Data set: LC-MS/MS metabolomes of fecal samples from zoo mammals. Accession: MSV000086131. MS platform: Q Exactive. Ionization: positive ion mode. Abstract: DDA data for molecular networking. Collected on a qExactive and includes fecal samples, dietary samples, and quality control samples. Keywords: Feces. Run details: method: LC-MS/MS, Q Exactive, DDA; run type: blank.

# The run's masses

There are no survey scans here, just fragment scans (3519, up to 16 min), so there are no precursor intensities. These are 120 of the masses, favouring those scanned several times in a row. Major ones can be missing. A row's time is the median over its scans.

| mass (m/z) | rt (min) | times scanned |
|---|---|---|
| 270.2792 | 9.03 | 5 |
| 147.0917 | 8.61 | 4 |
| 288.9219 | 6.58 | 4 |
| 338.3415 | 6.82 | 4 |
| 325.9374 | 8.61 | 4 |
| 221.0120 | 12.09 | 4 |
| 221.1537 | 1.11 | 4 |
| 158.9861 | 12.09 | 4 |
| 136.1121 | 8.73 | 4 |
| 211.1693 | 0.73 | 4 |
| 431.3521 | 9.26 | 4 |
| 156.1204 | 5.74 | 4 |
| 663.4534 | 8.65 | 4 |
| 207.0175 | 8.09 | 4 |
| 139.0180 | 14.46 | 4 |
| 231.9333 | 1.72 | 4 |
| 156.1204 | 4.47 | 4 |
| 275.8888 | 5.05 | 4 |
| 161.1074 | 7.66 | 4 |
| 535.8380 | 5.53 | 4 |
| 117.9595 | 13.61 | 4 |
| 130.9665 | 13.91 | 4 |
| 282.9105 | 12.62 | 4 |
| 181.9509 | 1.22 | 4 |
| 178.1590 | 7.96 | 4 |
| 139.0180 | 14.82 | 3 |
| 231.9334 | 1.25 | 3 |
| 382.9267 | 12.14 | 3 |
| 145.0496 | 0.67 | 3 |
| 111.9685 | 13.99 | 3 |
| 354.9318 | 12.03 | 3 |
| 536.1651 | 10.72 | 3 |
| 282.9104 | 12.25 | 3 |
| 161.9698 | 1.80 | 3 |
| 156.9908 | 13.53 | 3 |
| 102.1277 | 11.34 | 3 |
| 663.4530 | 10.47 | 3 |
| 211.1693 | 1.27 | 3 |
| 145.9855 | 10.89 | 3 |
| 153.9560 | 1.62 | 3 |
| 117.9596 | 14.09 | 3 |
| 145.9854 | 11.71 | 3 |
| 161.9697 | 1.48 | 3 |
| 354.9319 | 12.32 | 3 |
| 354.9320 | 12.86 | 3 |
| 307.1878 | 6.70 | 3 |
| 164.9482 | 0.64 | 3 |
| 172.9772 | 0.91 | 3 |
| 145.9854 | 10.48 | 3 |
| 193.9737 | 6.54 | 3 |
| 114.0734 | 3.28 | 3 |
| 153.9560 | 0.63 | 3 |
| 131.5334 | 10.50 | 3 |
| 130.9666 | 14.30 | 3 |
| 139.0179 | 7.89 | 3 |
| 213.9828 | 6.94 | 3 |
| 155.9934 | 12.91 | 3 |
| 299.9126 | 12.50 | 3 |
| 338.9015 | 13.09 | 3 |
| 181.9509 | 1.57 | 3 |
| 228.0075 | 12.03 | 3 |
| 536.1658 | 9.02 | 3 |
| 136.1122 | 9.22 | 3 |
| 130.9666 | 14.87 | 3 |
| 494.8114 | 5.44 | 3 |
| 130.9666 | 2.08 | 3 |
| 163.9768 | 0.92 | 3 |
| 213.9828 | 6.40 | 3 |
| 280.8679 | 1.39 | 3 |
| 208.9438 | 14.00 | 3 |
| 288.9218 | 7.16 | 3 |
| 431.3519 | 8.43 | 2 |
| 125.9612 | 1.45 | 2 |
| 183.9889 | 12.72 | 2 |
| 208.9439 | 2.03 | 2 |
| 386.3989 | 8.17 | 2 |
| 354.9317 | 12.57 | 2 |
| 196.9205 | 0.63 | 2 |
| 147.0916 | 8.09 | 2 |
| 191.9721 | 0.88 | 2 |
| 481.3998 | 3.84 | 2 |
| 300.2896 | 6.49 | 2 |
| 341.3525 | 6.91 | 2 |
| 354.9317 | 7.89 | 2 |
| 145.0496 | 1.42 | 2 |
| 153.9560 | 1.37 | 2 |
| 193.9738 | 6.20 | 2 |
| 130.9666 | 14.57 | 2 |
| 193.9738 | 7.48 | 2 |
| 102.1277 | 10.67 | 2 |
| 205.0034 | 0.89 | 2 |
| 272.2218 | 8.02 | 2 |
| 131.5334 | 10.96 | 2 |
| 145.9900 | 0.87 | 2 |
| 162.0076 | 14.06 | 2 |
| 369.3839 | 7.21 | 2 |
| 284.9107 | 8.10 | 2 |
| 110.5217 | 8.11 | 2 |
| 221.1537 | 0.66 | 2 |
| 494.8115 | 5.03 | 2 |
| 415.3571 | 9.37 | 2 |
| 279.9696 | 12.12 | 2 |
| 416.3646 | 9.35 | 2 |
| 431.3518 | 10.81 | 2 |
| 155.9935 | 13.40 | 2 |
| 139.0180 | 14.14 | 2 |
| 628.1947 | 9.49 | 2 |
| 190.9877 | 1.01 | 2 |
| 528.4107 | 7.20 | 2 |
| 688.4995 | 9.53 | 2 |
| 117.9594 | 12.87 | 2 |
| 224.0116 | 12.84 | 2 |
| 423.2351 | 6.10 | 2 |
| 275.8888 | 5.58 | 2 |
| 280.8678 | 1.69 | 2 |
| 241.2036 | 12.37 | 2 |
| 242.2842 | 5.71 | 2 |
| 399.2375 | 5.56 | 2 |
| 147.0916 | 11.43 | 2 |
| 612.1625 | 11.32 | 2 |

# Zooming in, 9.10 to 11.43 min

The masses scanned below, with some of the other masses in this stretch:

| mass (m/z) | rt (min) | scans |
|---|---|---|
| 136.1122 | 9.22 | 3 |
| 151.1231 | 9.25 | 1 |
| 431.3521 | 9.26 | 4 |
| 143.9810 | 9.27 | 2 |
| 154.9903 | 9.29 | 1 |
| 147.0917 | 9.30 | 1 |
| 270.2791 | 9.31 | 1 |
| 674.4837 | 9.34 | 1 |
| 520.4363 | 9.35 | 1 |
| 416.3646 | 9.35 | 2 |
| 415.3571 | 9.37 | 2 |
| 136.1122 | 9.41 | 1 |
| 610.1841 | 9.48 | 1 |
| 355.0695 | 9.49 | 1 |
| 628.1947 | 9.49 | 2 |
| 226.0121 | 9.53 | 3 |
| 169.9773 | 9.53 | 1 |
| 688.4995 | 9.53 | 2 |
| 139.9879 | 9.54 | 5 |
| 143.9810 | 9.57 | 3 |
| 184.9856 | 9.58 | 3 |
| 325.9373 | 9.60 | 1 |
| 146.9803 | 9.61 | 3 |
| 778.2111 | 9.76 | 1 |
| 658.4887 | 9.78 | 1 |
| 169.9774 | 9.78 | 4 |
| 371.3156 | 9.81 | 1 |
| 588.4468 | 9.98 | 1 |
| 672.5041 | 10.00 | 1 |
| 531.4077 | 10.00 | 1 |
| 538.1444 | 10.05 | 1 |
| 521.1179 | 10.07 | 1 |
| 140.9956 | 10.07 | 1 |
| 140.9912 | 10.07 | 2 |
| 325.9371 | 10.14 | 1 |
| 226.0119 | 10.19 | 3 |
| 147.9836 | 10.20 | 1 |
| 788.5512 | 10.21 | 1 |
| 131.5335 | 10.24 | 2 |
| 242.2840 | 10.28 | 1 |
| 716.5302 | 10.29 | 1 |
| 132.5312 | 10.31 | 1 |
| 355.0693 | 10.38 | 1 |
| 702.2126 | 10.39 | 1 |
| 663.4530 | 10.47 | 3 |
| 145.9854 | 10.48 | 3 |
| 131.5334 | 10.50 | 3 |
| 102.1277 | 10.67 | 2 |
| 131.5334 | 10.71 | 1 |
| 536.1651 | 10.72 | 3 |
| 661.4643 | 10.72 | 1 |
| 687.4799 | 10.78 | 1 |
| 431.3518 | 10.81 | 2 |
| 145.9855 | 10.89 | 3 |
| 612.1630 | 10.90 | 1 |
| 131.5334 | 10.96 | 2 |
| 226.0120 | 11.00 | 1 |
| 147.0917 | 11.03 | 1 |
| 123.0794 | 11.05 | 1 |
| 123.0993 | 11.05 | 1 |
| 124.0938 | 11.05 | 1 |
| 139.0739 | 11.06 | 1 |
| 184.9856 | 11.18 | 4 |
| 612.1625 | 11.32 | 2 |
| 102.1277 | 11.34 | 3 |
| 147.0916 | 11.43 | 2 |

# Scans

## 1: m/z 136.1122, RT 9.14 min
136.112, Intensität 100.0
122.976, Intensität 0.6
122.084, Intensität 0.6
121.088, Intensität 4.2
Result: Ion formula C9H14N+; adduct and structure open. (p = 1.00).
Peak formulas, by exact mass: 121.088: C8H11N+• | 136.112: precursor

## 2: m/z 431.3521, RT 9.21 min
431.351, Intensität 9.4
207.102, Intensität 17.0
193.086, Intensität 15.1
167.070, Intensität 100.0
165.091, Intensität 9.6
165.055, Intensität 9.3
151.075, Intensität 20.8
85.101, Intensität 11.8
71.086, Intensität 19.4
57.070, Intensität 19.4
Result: Ion formula C28H47O3+; adduct and structure open. (p = 0.99). Likely class: Prenol lipids.
Peak formulas, by exact mass: 57.070: C4H9+ | 71.086: C5H11+ | 85.101: C6H13+ | 151.075: C9H11O2+ | 165.055: C9H9O3+ | 165.091: C10H13O2+ | 167.070: C9H11O3+ | 193.086: C11H13O3+ | 207.102: C12H15O3+ | 431.351: precursor

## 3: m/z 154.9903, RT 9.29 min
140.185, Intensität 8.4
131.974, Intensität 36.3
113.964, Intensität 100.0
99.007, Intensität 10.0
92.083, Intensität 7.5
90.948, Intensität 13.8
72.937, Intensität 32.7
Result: Reads as inorganic or metal-containing ion. (p = 0.80)

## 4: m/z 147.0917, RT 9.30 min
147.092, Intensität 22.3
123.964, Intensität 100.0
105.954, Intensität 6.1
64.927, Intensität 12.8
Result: Reads as inorganic or metal-containing ion. (p = 0.80)

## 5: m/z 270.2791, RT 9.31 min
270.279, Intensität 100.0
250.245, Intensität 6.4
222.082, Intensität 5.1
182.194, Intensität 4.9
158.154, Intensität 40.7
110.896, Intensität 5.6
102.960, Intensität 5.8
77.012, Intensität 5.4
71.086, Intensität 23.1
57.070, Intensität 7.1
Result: Tentative formulas, best first: C17H36NO+ 0.54. The first would be C17H35NO as [M+H]+. Assuming C17H36NO+: fragments: 158.154 C9H20NO+, 71.086 C5H11+, 57.070 C4H9+.

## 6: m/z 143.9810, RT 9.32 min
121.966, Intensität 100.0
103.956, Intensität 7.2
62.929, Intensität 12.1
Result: Reads as inorganic or metal-containing ion. (p = 0.80)

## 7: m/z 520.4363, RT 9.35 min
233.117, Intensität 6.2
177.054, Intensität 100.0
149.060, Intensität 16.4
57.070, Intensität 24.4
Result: C32H58NO4+; most likely C32H54O4 as [M+NH4]+. No structure assigned. (p = 0.98).
Peak formulas, by exact mass: 57.070: C4H9+ | 149.060: C9H9O2+ | 177.054: C10H9O3+ | 233.117: C14H17O3+

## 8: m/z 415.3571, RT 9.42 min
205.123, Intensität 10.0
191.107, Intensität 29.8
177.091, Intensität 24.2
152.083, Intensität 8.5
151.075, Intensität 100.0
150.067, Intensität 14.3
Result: The ion is best explained as C28H47O2+.
Peak formulas, by exact mass: 150.067: C9H10O2+• | 151.075: C9H11O2+ | 177.091: C11H13O2+ | 191.107: C12H15O2+ | 205.123: C13H17O2+

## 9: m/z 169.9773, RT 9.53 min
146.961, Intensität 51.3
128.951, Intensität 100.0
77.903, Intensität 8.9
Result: Reads as inorganic or metal-containing ion. This scan alone may not settle the call. (p = 0.78)

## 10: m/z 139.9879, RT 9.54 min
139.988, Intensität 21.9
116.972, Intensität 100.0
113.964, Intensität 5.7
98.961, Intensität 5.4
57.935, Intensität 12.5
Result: Reads as inorganic or metal-containing ion. (p = 0.80)

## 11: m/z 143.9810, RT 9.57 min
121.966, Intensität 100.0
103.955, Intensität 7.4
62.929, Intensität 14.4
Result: Reads as inorganic or metal-containing ion. (p = 0.80)

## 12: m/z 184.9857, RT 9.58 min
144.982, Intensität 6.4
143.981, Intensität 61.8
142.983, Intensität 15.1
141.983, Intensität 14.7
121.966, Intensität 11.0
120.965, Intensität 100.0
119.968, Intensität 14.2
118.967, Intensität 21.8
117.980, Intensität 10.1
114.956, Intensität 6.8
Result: Reads as inorganic or metal-containing ion. (p = 0.80)

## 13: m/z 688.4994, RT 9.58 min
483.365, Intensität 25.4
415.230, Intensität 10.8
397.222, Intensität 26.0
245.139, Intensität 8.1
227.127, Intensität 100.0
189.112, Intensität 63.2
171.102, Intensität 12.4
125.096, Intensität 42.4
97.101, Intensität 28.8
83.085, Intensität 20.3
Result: Tentative composition C37H70NO10+.
Peak formulas, by exact mass: 83.085: C6H11+ | 97.101: C7H13+ | 125.096: C8H13O+ | 171.102: C9H15O3+ | 189.112: C9H17O4+ | 227.127: C12H19O4+ | 245.139: C12H21O5+

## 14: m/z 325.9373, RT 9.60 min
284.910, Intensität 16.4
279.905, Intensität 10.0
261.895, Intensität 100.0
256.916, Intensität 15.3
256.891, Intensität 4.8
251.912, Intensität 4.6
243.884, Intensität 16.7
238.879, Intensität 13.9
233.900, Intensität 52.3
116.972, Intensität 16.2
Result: Reads as inorganic or metal-containing ion. (p = 0.80)

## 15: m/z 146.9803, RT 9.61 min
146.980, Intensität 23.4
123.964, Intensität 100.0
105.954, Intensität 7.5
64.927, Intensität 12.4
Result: Probably not a sample metabolite as such: magnesium adduct ion, MgC2H4N2O2Cl+. (p = 0.69)

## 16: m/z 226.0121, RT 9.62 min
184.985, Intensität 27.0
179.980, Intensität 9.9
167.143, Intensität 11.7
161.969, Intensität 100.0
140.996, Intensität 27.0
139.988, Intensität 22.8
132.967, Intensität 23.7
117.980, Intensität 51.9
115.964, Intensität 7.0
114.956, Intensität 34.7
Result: Reads as inorganic or metal-containing ion. (p = 0.80)

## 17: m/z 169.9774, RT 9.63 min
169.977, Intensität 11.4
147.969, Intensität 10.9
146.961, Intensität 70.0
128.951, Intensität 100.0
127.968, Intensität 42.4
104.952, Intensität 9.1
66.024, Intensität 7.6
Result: Reads as inorganic or metal-containing ion. (p = 0.80)

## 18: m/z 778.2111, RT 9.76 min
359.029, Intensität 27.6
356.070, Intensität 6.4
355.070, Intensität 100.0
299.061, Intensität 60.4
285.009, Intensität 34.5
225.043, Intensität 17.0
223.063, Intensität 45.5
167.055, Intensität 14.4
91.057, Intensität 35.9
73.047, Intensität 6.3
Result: Reads as siloxane background ion. (p = 0.95)

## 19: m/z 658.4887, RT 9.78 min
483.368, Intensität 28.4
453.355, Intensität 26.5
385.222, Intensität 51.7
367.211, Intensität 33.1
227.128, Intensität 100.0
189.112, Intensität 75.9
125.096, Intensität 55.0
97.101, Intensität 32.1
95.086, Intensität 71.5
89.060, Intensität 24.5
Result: Tentative composition C36H68NO9+.
Peak formulas, by exact mass: 95.086: C7H11+ | 97.101: C7H13+ | 125.096: C8H13O+ | 189.112: C9H17O4+ | 227.128: C12H19O4+ | 385.222: C20H33O7+ | 483.368: C28H51O6+

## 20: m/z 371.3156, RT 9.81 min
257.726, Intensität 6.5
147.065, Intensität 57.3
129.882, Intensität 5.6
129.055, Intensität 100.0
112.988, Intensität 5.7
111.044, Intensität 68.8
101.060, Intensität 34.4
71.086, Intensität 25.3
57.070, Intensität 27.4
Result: C22H42O4, seen as [M+H]+. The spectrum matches Di(2-ethylhexyl) adipate, CCCCC(CC)COC(=O)CCCCC(=O)OCC(CC)CCCC (MSI level 2). Belongs to Fatty Acyls.
Peak formulas, by exact mass: 57.070: C4H9+ | 71.086: C5H11+ | 101.060: C5H9O2+ | 111.044: C6H7O2+ | 129.055: C6H9O3+ | 147.065: C6H11O4+

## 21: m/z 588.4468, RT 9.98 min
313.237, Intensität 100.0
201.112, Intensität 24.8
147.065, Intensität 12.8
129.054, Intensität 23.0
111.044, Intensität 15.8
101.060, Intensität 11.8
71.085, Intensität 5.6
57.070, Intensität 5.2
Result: C32H62NO8+; most likely C32H58O8 as [M+NH4]+. No structure assigned. (p = 0.98).
Peak formulas, by exact mass: 57.070: C4H9+ | 71.085: C5H11+ | 101.060: C5H9O2+ | 111.044: C6H7O2+ | 129.054: C6H9O3+ | 147.065: C6H11O4+ | 201.112: C10H17O4+ | 313.237: C18H33O4+

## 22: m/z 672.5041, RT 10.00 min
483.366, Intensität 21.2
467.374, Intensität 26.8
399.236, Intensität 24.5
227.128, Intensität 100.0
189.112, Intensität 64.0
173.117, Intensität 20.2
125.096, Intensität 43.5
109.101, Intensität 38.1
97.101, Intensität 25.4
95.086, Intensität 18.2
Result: Tentative composition C37H70NO9+.
Peak formulas, by exact mass: 95.086: C7H11+ | 97.101: C7H13+ | 109.101: C8H13+ | 125.096: C8H13O+ | 173.117: C9H17O3+ | 189.112: C9H17O4+ | 227.128: C12H19O4+ | 399.236: C21H35O7+ | 467.374: C28H51O5+ | 483.366: C28H51O6+

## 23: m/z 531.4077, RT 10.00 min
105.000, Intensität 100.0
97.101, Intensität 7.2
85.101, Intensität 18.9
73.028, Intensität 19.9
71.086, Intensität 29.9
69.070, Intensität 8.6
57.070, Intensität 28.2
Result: Likely CCCCCCCCCCCCOC(=O)CCSCCC(=O)OCCCCCCC(O)CCCCC or a close isomer (C30H58O5S, [M+H]+). (p = 0.86). Likely class: Carboxylic acids and derivatives.
Peak formulas, by exact mass: 57.070: C4H9+ | 69.070: C5H9+ | 71.086: C5H11+ | 73.028: C3H5O2+ | 85.101: C6H13+ | 97.101: C7H13+ | 105.000: C3H5O2S+

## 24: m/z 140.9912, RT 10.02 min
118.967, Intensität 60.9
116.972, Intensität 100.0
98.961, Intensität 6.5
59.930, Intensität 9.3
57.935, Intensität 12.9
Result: Reads as inorganic or metal-containing ion. (p = 0.80)

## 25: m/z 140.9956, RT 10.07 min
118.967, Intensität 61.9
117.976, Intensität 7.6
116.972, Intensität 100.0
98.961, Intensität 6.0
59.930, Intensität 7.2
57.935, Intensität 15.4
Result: Reads as inorganic or metal-containing ion. (p = 0.80)

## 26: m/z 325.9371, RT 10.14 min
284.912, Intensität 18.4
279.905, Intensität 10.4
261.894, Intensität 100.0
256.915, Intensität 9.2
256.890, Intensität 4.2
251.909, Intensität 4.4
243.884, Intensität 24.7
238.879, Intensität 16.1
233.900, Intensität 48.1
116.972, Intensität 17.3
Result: Reads as inorganic or metal-containing ion. (p = 0.80)

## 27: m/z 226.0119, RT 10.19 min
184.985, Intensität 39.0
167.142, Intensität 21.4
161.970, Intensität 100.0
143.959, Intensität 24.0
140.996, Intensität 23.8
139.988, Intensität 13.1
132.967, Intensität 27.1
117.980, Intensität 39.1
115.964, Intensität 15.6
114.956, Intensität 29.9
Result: Reads as inorganic or metal-containing ion. (p = 0.80)

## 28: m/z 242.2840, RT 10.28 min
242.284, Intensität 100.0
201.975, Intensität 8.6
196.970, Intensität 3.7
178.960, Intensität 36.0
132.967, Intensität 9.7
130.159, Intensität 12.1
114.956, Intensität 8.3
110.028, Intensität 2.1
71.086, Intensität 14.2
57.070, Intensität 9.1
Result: No annotation.

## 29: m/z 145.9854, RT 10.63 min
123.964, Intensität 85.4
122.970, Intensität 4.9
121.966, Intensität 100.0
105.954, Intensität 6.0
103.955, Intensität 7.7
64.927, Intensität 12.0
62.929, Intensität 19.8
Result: Reads as inorganic or metal-containing ion. (p = 0.80)

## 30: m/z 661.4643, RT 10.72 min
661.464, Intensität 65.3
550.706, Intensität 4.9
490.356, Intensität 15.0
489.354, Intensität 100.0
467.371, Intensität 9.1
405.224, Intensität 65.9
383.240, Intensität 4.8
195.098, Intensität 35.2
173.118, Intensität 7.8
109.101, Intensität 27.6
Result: Tentative composition C37H66NaO8+.
Peak formulas, by exact mass: 109.101: C8H13+ | 173.118: C9H17O3+ | 195.098: C9H16NaO3+ | 383.240: C19H36NaO6+ | 405.224: C21H34NaO6+ | 467.371: C26H52NaO5+ | 489.354: C28H50NaO5+ | 661.464: precursor

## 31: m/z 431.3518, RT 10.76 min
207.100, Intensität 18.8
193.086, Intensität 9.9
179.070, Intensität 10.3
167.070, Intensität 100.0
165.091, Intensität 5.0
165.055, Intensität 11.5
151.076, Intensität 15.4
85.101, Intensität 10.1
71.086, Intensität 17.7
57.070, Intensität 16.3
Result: C28H47O3+; most likely C28H46O3 as [M+H]+. No structure assigned. (p = 0.75). Likely class: Prenol lipids.
Peak formulas, by exact mass: 57.070: C4H9+ | 71.086: C5H11+ | 85.101: C6H13+ | 151.076: C9H11O2+ | 165.055: C9H9O3+ | 165.091: C10H13O2+ | 167.070: C9H11O3+ | 179.070: C10H11O3+ | 193.086: C11H13O3+
Possible structures for C28H46O3 [M+H]+ (probability): CC(=CCC1=C(O)C(C)=C(C)C(=O)C1=O)CCCC(C)CCCC(C)CCCC(C)C: 0.25 | CC1=C(C)C2=C(CCC(C)(CCCC(C)CCCC(C)CCCC(C)C)O2)C(=O)C1=O: 0.19 | 2-hexadecyl-2,7,8-trimethyl-3,4-dihydrochromene-5,6-dione, CCCCCCCCCCCCCCCCC1(C)CCC2=C(O1)C(C)=C(C)C(=O)C2=O: 0.03 | none of these: 0.53

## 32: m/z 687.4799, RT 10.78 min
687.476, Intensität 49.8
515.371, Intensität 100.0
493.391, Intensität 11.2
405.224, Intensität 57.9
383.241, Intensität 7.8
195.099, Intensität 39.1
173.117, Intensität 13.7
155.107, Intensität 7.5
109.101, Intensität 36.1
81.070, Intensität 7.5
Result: Tentative composition C39H68NaO8+.
Peak formulas, by exact mass: 81.070: C6H9+ | 109.101: C8H13+ | 155.107: C9H15O2+ | 173.117: C9H17O3+ | 195.099: C9H16NaO3+ | 383.241: C19H36NaO6+ | 405.224: C21H34NaO6+ | 515.371: C30H52NaO5+ | 687.476: precursor

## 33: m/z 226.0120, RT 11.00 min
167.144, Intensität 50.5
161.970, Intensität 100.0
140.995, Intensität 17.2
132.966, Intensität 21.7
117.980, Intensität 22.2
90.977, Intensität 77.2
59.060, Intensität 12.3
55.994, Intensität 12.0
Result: Reads as inorganic or metal-containing ion. (p = 0.65)

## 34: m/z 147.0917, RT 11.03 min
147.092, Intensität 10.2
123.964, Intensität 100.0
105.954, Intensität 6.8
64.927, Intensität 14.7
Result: Reads as inorganic or metal-containing ion. (p = 0.80)

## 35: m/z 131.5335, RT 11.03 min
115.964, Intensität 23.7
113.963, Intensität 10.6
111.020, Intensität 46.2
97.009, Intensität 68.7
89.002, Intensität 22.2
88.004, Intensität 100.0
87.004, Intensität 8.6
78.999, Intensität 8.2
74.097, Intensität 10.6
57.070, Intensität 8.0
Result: Unassigned.

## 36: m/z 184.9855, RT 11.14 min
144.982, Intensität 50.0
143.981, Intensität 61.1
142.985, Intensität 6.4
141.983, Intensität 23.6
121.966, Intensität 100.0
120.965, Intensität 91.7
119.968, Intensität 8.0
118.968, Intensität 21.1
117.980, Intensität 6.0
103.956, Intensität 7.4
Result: Reads as inorganic or metal-containing ion. (p = 0.80)

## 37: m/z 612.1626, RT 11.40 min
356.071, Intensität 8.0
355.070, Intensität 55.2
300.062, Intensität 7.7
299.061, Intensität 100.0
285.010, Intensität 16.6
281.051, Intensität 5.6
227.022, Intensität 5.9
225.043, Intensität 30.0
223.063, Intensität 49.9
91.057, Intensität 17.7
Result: Reads as siloxane background ion. (p = 0.95)

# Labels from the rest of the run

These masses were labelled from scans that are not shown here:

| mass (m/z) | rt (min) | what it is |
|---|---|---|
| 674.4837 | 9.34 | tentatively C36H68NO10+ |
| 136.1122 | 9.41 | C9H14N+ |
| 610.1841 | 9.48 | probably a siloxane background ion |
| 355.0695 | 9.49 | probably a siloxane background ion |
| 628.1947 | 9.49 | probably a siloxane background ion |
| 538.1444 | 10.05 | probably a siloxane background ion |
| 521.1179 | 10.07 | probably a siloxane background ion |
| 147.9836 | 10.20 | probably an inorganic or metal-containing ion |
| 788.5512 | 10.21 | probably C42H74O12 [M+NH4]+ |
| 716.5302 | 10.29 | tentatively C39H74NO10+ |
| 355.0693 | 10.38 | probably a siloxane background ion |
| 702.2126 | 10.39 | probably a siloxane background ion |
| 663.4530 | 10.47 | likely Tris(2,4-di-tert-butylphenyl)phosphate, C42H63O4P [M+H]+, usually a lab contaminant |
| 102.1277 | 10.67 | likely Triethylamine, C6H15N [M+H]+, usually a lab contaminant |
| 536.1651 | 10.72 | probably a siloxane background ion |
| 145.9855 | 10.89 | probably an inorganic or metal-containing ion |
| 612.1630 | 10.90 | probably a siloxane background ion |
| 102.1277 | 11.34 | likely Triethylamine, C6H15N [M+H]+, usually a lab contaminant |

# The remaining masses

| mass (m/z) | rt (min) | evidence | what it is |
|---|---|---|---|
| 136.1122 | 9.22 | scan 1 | C9H14N+ |
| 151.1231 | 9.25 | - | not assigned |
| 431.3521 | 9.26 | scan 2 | C28H47O3+ |
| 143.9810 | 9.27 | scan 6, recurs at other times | probably an inorganic or metal-containing ion (perhaps background, or a peak's tail) |
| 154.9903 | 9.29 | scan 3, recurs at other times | probably an inorganic or metal-containing ion (perhaps background, or a peak's tail) |
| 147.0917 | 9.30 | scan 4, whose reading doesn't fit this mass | not assigned |
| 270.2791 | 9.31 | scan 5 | not assigned |
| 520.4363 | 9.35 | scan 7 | probably C32H54O4 [M+NH4]+ |
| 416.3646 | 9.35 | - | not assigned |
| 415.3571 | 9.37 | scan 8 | C28H47O2+ |
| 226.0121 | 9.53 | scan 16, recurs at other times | probably an inorganic or metal-containing ion (perhaps background, or a peak's tail) |
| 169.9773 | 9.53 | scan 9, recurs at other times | probably an inorganic or metal-containing ion (perhaps background, or a peak's tail) |
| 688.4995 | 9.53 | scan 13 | tentatively C37H70NO10+ |
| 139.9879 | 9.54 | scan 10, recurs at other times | probably an inorganic or metal-containing ion (perhaps background, or a peak's tail) |
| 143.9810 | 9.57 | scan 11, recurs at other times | probably an inorganic or metal-containing ion (perhaps background, or a peak's tail) |
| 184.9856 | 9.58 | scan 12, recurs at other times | probably an inorganic or metal-containing ion (perhaps background, or a peak's tail) |
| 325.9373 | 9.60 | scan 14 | probably an inorganic or metal-containing ion |
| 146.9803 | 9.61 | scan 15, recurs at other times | probably a magnesium adduct ion (perhaps background, or a peak's tail) |
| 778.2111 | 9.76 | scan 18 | probably a siloxane background ion |
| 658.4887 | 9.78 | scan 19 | tentatively C36H68NO9+ |
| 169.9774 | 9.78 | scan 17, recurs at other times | probably an inorganic or metal-containing ion (perhaps background, or a peak's tail) |
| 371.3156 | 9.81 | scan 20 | putatively Di(2-ethylhexyl) adipate, C22H42O4 [M+H]+, usually a lab contaminant |
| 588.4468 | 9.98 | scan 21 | probably C32H58O8 [M+NH4]+ |
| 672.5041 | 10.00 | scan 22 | tentatively C37H70NO9+ |
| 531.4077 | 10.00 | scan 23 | likely CCCCCCCCCCCCOC(=O)CCSCCC(=O)OCCCCCCC(O)CCCCC or an isomer, C30H58O5S [M+H]+, usually a lab contaminant |
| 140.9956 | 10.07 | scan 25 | probably an inorganic or metal-containing ion |
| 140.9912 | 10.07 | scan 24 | probably an inorganic or metal-containing ion |
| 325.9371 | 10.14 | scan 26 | probably an inorganic or metal-containing ion |
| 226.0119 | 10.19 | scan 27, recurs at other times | probably an inorganic or metal-containing ion (perhaps background, or a peak's tail) |
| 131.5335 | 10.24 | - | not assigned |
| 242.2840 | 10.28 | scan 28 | not assigned |
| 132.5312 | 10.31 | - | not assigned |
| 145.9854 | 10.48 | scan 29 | probably an inorganic or metal-containing ion |
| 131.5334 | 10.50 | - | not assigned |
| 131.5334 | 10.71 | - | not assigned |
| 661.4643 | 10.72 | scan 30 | tentatively C37H66NaO8+ |
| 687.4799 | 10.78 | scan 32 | tentatively C39H68NaO8+ |
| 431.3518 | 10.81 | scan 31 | probably C28H46O3 [M+H]+ |
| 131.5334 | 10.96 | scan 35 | not assigned |
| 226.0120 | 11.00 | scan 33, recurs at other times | probably an inorganic or metal-containing ion (perhaps background, or a peak's tail) |
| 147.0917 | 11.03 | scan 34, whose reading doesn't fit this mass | not assigned |
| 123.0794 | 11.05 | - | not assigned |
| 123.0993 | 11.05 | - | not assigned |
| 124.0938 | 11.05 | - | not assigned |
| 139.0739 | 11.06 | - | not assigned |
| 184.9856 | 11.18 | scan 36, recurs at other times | probably an inorganic or metal-containing ion (perhaps background, or a peak's tail) |
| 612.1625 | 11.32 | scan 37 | probably a siloxane background ion |
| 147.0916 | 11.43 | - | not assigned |